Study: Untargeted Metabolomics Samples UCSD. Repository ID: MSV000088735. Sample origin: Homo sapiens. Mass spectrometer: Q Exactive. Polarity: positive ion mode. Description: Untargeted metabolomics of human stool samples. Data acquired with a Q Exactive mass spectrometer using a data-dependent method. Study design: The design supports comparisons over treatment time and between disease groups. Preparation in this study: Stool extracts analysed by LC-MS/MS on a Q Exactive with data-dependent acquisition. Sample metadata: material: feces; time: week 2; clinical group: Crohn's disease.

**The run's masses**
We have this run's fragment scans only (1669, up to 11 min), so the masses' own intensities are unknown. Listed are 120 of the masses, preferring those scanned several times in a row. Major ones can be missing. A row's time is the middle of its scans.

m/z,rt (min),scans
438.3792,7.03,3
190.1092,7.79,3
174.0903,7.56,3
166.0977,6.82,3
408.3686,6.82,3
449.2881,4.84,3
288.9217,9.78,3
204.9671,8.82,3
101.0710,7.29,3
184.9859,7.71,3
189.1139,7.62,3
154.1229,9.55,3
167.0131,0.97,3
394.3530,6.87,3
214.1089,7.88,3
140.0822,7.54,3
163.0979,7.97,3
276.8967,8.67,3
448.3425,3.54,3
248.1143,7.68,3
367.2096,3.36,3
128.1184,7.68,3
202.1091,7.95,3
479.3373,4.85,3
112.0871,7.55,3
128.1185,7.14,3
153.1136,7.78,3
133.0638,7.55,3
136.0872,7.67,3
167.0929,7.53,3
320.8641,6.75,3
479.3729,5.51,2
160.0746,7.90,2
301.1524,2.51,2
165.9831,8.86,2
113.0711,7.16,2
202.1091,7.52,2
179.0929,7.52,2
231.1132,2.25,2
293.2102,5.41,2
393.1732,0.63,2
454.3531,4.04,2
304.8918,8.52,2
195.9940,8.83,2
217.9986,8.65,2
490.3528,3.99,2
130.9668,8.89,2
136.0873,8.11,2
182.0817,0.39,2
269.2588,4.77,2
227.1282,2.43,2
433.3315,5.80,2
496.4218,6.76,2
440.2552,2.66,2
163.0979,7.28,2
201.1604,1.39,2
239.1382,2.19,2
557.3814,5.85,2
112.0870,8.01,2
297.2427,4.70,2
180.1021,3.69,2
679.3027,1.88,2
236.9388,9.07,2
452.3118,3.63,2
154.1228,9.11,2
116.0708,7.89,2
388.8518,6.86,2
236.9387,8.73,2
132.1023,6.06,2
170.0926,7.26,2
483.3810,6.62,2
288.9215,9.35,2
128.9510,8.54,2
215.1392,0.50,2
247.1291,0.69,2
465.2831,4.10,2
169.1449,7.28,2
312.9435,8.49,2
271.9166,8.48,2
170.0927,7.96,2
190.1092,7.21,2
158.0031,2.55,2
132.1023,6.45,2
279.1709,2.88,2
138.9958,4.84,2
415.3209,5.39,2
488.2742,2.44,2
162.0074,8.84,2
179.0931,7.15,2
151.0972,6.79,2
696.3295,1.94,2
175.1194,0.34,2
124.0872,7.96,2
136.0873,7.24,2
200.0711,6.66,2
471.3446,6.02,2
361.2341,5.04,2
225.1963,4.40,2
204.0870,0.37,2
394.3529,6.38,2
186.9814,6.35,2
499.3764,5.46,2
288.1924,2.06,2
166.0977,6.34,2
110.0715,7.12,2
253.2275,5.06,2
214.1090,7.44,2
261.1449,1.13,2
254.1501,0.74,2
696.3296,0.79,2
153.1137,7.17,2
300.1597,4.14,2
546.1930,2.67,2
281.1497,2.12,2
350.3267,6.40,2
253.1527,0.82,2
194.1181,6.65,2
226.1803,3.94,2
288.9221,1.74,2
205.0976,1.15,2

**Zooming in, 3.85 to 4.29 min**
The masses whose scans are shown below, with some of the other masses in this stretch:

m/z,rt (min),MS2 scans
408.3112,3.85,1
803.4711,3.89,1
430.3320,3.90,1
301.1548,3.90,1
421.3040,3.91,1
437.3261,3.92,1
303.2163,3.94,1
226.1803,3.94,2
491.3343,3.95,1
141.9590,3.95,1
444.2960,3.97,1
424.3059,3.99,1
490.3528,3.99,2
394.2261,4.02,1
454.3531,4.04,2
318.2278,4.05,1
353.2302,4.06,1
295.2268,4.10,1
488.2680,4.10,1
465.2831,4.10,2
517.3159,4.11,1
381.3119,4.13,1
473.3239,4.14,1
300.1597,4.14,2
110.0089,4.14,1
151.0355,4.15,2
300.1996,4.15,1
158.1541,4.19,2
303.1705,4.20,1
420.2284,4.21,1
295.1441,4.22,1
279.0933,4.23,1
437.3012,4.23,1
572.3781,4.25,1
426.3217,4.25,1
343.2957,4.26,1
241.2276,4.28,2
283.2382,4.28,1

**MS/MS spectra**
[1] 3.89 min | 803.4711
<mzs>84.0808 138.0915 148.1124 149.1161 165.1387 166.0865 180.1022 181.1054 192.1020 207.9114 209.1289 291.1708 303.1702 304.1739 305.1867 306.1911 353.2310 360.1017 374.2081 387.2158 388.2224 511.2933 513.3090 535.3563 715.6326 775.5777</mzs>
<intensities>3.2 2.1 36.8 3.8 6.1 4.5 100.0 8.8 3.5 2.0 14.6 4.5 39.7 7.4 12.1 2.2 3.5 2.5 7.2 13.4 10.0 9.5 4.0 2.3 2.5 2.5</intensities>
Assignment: Fragments with one fitting formula: 165.1387 C10H17N2+, 148.1124 C10H14N+.

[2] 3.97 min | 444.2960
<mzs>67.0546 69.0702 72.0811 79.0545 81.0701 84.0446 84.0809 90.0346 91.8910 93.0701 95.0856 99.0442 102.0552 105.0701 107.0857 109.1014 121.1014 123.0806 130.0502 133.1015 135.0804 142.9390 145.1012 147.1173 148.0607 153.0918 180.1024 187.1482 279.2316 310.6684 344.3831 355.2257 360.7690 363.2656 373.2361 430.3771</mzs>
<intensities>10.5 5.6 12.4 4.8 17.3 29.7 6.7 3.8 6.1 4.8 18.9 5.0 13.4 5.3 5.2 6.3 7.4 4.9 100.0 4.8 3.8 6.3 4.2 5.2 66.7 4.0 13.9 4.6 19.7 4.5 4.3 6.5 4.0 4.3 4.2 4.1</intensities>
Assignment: [M+H]+ of C23H41NO7; a weak lead is 2-(17-carboxyheptadecanoylamino)pentanedioic acid, O=C(O)CCCCCCCCCCCCCCCCC(=O)NC(CCC(=O)O)C(=O)O or something close to it. (p = 0.52). Class: Carboxylic acids and derivatives.
Chance of each structure for C23H41NO7 [M+H]+: 2-(17-carboxyheptadecanoylamino)pentanedioic acid, O=C(O)CCCCCCCCCCCCCCCCC(=O)NC(CCC(=O)O)C(=O)O 17%; O=C(O)CCC(NC(=O)CCCCCCCC1OC1CCCCCCCCO)C(=O)O (in silico) 5%; CCCCCCC(O)CC1OC1CCCCCCCC(=O)NC(CCC(=O)O)C(=O)O (in silico) 4%; none of these 74%
Annotated peaks: 67.0546 C5H7+; 69.0702 C5H9+; 72.0811 C4H10N+; 79.0545 C6H7+; 81.0701 C6H9+; 84.0446 C4H6NO+; 84.0809 C5H10N+; 93.0701 C7H9+; 95.0856 C7H11+; 99.0442 C5H7O2+; 102.0552 C4H8NO2+; 105.0701 C8H9+; 107.0857 C8H11+; 109.1014 C8H13+; 121.1014 C9H13+; 123.0806 C8H11O+; 130.0502 C5H8NO3+; 133.1015 C10H13+; 145.1012 C11H13+; 147.1173 C11H15+; 148.0607 C5H10NO4+; 180.1024 C10H14NO2+; 187.1482 C14H19+; 279.2316 C18H31O2+

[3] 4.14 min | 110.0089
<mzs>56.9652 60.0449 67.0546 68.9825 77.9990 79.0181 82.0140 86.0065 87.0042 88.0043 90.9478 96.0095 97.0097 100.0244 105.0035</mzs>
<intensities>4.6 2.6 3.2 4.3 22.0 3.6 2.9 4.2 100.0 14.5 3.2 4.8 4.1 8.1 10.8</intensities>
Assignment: Probably not a sample metabolite as such: magnesium adduct ion, MgC3H4NO2+. (p = 0.94)

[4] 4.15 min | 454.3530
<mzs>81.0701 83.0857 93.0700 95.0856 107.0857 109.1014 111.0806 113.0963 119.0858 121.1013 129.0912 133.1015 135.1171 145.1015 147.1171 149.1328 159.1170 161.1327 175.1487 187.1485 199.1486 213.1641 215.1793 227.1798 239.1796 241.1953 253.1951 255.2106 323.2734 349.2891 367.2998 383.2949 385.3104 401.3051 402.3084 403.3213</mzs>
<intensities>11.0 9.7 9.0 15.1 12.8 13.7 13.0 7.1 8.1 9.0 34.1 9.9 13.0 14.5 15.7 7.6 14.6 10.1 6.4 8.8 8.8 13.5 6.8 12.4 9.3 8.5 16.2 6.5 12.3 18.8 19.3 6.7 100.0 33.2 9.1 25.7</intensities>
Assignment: Tentative composition C26H48NO5+. (p = 0.54).
Annotated peaks: 81.0701 C6H9+; 83.0857 C6H11+; 93.0700 C7H9+; 95.0856 C7H11+; 107.0857 C8H11+; 109.1014 C8H13+; 111.0806 C7H11O+; 113.0963 C7H13O+; 119.0858 C9H11+; 121.1013 C9H13+; 129.0912 C7H13O2+; 133.1015 C10H13+; 135.1171 C10H15+; 145.1015 C11H13+; 147.1171 C11H15+; 149.1328 C11H17+; 159.1170 C12H15+; 161.1327 C12H17+; 175.1487 C13H19+; 187.1485 C14H19+; 199.1486 C15H19+; 213.1641 C16H21+; 215.1793 C16H23+; 227.1798 C17H23+; 239.1796 C18H23+; 241.1953 C18H25+; 323.2734 C24H35+; 383.2949 C26H39O2+; 401.3051 C26H41O3+ (2 H2O + NH3 lost)

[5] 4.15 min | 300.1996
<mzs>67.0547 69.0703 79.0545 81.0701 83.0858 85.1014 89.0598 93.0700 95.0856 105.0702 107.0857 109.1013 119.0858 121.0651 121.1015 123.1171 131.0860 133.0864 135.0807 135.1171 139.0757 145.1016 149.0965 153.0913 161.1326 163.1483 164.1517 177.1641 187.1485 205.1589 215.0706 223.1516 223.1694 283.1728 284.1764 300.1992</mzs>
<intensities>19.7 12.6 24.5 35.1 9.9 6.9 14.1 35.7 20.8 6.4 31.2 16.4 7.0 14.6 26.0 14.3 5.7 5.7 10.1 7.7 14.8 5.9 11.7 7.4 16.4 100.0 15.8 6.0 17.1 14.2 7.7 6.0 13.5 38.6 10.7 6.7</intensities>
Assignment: Ion formula C16H30NO2S+; adduct and structure open. (p = 0.93).
Annotated peaks: 67.0547 C5H7+; 69.0703 C5H9+; 79.0545 C6H7+; 81.0701 C6H9+; 83.0858 C6H11+; 85.1014 C6H13+; 93.0700 C7H9+; 95.0856 C7H11+; 105.0702 C8H9+; 107.0857 C8H11+; 109.1013 C8H13+; 119.0858 C9H11+; 121.0651 C8H9O+; 121.1015 C9H13+; 123.1171 C9H15+; 131.0860 C10H11+; 135.0807 C9H11O+; 135.1171 C10H15+; 139.0757 C8H11O2+; 145.1016 C11H13+; 149.0965 C10H13O+; 153.0913 C9H13O2+; 161.1326 C12H17+; 163.1483 C12H19+; 177.1641 C13H21+; 187.1485 C14H19+; 205.1589 C14H21O+; 223.1516 C14H23S+ (C2H7NO2 lost); 223.1694 C14H23O2+ (C2H7NS lost); 283.1728 C16H27O2S+ (NH3 lost); 300.1992 C16H30NO2S+ precursor

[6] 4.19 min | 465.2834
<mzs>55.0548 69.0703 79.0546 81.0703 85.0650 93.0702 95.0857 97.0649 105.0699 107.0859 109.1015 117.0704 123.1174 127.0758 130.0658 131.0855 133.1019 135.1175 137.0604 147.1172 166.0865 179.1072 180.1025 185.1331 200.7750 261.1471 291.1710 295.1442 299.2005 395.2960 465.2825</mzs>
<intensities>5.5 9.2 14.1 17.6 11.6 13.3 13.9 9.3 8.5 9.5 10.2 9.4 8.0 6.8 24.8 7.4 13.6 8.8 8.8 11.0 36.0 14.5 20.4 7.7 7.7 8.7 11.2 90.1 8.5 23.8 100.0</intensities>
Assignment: Fragments with one fitting formula: 147.1172 C11H15+, 137.0604 C8H9O2+, 135.1175 C10H15+, 133.1019 C10H13+, 131.0855 C10H11+, 130.0658 C9H8N+, 127.0758 C7H11O2+, 123.1174 C9H15+, 117.0704 C9H9+, 109.1015 C8H13+, 107.0859 C8H11+, 105.0699 C8H9+, 97.0649 C6H9O+, 95.0857 C7H11+, 93.0702 C7H9+, 85.0650 C5H9O+, 81.0703 C6H9+, 79.0546 C6H7+, 69.0703 C5H9+, 55.0548 C4H7+.

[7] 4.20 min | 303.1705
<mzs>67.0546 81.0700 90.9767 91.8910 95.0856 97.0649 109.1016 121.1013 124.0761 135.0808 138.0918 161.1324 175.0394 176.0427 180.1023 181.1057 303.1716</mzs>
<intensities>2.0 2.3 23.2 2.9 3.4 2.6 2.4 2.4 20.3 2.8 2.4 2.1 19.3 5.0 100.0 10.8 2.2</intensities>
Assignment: Tentative composition C17H23N2O3+. (p = 0.53).
Annotated peaks: 124.0761 C7H10NO+; 175.0394 C10H7O3+; 180.1023 C10H14NO2+; 303.1716 C17H23N2O3+ precursor

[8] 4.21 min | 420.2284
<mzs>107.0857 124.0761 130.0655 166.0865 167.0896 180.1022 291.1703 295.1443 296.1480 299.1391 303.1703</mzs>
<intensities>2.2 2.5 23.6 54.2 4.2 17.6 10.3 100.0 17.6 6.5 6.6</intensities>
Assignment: Tentative composition C25H30N3O3+. (p = 0.61).
Annotated peaks: 130.0655 C9H8N+; 166.0865 C9H12NO2+; 180.1022 C10H14NO2+; 291.1703 C16H23N2O3+; 295.1443 C18H19N2O2+; 299.1391 C17H19N2O3+; 303.1703 C17H23N2O3+

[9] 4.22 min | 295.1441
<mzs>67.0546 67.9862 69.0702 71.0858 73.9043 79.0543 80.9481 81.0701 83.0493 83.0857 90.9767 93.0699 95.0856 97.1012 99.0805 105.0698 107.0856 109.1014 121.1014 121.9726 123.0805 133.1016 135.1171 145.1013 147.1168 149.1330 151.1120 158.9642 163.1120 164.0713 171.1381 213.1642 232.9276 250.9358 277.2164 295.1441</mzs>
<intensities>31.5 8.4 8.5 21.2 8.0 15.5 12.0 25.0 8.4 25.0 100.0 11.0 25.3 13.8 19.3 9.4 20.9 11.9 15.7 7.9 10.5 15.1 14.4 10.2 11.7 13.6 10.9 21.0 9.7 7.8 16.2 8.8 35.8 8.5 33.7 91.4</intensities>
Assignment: Tentative composition C18H19N2O2+. This spectrum alone may not be enough to confirm it. (p = 0.54).
Chance of each structure for C18H18N2O2 [M+H]+: 5-(2-phenylbenzimidazol-1-yl)pentanoic acid, O=C(O)CCCCn1c(-c2ccccc2)nc2ccccc21 27%; none of these 73%
Annotated peaks: 67.0546 C5H7+; 69.0702 C5H9+; 71.0858 C5H11+; 79.0543 C6H7+; 81.0701 C6H9+; 83.0493 C5H7O+; 83.0857 C6H11+; 93.0699 C7H9+; 95.0856 C7H11+; 97.1012 C7H13+; 99.0805 C6H11O+; 105.0698 C8H9+; 107.0856 C8H11+; 109.1014 C8H13+; 121.1014 C9H13+; 123.0805 C8H11O+; 133.1016 C10H13+; 135.1171 C10H15+; 145.1013 C11H13+; 147.1168 C11H15+; 151.1120 C10H15O+; 163.1120 C11H15O+; 164.0713 C9H10NO2+; 295.1441 C18H19N2O2+ precursor

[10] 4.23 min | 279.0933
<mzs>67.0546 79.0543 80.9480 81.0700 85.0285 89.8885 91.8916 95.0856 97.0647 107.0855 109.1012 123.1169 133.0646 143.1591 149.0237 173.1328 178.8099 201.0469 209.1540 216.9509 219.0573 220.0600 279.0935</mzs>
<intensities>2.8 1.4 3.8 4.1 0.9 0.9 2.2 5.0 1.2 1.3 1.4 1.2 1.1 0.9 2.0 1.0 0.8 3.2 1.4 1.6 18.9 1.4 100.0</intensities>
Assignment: Tentative composition C18H16OP+. This scan alone may not settle the call.

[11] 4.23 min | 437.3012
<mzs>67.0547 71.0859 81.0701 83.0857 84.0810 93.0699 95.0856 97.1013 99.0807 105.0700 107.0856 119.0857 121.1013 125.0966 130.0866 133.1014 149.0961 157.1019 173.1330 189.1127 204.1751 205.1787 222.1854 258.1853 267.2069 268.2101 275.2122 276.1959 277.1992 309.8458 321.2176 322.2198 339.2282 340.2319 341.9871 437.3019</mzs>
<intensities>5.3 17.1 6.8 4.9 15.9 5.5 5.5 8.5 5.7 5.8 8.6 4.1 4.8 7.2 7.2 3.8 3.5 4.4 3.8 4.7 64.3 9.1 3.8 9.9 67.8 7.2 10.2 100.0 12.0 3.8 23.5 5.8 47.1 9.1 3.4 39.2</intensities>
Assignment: Tentative composition C24H41N2O5+. (p = 0.64).
Annotated peaks: 67.0547 C5H7+; 71.0859 C5H11+; 81.0701 C6H9+; 83.0857 C6H11+; 84.0810 C5H10N+; 93.0699 C7H9+; 95.0856 C7H11+; 97.1013 C7H13+; 99.0807 C6H11O+; 105.0700 C8H9+; 107.0856 C8H11+; 119.0857 C9H11+; 121.1013 C9H13+; 125.0966 C8H13O+; 130.0866 C6H12NO2+; 157.1019 C12H13+; 189.1127 C9H17O4+; 204.1751 C14H22N+; 258.1853 C17H24NO+; 267.2069 C15H27N2O2+; 275.2122 C17H27N2O+; 276.1959 C17H26NO2+; 321.2176 C18H29N2O3+; 339.2282 C18H31N2O4+ (C6H10O lost); 437.3019 C24H41N2O5+ precursor

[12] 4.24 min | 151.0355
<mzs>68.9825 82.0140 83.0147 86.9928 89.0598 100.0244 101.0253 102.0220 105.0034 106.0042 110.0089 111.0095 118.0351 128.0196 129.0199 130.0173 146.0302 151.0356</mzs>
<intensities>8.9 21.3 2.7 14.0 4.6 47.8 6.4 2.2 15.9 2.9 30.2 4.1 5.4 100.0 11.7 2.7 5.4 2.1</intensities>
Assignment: Probably not a sample metabolite as such: magnesium adduct ion, MgC5H7N2O2+. (p = 0.79)

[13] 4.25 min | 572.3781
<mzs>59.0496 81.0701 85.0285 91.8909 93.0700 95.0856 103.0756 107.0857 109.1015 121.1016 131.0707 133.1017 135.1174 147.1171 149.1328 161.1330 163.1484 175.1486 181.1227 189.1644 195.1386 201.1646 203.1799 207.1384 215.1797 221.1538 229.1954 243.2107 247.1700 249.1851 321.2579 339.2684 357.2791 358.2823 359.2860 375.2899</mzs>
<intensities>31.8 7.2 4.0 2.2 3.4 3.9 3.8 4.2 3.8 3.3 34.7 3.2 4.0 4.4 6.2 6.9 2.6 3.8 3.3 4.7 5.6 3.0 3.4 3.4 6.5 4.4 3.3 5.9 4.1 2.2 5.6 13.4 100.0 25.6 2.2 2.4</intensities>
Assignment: Ion formula C30H54NO9+; adduct and structure open. Some main peaks are unassigned, so the spectrum may be mixed.

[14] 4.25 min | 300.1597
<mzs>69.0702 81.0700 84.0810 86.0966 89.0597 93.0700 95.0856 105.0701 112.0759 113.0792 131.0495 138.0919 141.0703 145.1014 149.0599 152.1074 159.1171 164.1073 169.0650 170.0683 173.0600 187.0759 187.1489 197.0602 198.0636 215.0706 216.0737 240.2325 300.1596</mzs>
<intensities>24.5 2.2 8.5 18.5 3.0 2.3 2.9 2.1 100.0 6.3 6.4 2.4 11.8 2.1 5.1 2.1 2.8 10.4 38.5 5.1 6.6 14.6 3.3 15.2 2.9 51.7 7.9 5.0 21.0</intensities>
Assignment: Ion C18H22NO3+, likely [M+H]+ of C18H21NO3; structure open. (p = 0.98).
Chance of each structure for C18H21NO3 [M+H]+: O=C(C=CC=CC=Cc1ccc(O)c(O)c1)N1CCCCC1 45%; O=C(CC=CC=Cc1ccc2c(c1)OCO2)N1CCCCC1 9%; none of these 46%
Annotated peaks: 69.0702 C5H9+; 84.0810 C5H10N+; 86.0966 C5H12N+; 112.0759 C6H10NO+; 131.0495 C9H7O+; 141.0703 C11H9+; 149.0599 C9H9O2+; 164.1073 C10H14NO+; 169.0650 C12H9O+; 173.0600 C11H9O2+; 187.0759 C12H11O2+; 197.0602 C13H9O2+; 215.0706 C13H11O3+ (C5H11N lost); 300.1596 C18H22NO3+ precursor

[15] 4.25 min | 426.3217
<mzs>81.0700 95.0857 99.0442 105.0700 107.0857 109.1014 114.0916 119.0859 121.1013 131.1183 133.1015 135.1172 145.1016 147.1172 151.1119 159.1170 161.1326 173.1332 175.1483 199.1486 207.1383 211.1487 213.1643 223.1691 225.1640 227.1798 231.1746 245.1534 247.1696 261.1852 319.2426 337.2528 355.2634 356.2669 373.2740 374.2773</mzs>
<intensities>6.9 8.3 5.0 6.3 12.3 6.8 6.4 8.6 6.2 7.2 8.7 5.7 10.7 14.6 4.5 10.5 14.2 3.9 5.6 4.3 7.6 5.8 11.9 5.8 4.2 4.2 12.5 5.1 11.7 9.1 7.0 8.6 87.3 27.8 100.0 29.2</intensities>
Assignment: Ion formula C24H44NO5+; adduct and structure open. (p = 1.00). Class: Steroids and steroid derivatives.
Annotated peaks: 81.0700 C6H9+; 95.0857 C7H11+; 99.0442 C5H7O2+; 105.0700 C8H9+; 107.0857 C8H11+; 109.1014 C8H13+; 119.0859 C9H11+; 121.1013 C9H13+; 133.1015 C10H13+; 135.1172 C10H15+; 145.1016 C11H13+; 147.1172 C11H15+; 151.1119 C10H15O+; 159.1170 C12H15+; 161.1326 C12H17+; 175.1483 C13H19+; 199.1486 C15H19+; 207.1383 C13H19O2+; 211.1487 C16H19+; 213.1643 C16H21+; 223.1691 C14H23O2+; 225.1640 C17H21+; 227.1798 C17H23+; 231.1746 C16H23O+; 337.2528 C24H33O+; 355.2634 C24H35O2+; 373.2740 C24H37O3+ (2 H2O + NH3 lost)

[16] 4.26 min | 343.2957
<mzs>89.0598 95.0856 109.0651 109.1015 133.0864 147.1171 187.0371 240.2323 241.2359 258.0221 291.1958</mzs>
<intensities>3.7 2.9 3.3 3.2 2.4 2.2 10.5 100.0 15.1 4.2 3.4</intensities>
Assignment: Ion formula C19H39N2O3+; adduct and structure open. (p = 1.00). Class: Carboxylic acids and derivatives.
Annotated peaks: 240.2323 C15H30NO+

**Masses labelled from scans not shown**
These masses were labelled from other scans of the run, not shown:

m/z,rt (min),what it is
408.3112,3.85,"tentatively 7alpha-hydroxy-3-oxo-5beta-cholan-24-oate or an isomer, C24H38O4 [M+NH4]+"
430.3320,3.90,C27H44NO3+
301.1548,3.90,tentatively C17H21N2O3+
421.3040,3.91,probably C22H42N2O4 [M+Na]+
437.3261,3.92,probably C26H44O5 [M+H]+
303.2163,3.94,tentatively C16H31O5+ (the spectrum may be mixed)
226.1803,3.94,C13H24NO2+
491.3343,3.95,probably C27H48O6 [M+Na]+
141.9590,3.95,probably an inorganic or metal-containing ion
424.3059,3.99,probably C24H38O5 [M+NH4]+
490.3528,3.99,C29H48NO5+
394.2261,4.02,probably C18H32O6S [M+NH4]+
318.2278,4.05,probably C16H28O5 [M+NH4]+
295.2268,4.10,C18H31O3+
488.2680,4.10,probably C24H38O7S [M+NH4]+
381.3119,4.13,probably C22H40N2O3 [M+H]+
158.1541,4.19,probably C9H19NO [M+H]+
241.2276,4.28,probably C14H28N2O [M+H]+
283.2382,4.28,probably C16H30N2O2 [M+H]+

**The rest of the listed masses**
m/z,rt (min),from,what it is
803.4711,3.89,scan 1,no label
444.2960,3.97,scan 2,"tentatively 2-(17-carboxyheptadecanoylamino)pentanedioic acid or an isomer, C23H41NO7 [M+H]+"
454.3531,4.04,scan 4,tentatively C26H48NO5+
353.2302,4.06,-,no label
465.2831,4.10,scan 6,no label
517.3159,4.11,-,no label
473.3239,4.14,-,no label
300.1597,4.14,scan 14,probably C18H21NO3 [M+H]+
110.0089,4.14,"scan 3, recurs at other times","probably a magnesium adduct ion (perhaps background, or a peak's tail)"
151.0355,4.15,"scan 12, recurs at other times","probably a magnesium adduct ion (perhaps background, or a peak's tail)"
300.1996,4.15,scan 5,C16H30NO2S+
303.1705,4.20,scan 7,tentatively C17H23N2O3+
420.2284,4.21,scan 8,tentatively C25H30N3O3+
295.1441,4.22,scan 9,tentatively C18H19N2O2+
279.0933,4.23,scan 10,tentatively C18H16OP+
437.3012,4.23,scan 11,tentatively C24H41N2O5+
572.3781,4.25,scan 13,probably C30H54NO9+ (the spectrum may be mixed)
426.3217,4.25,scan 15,C24H44NO5+
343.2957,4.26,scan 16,C19H39N2O3+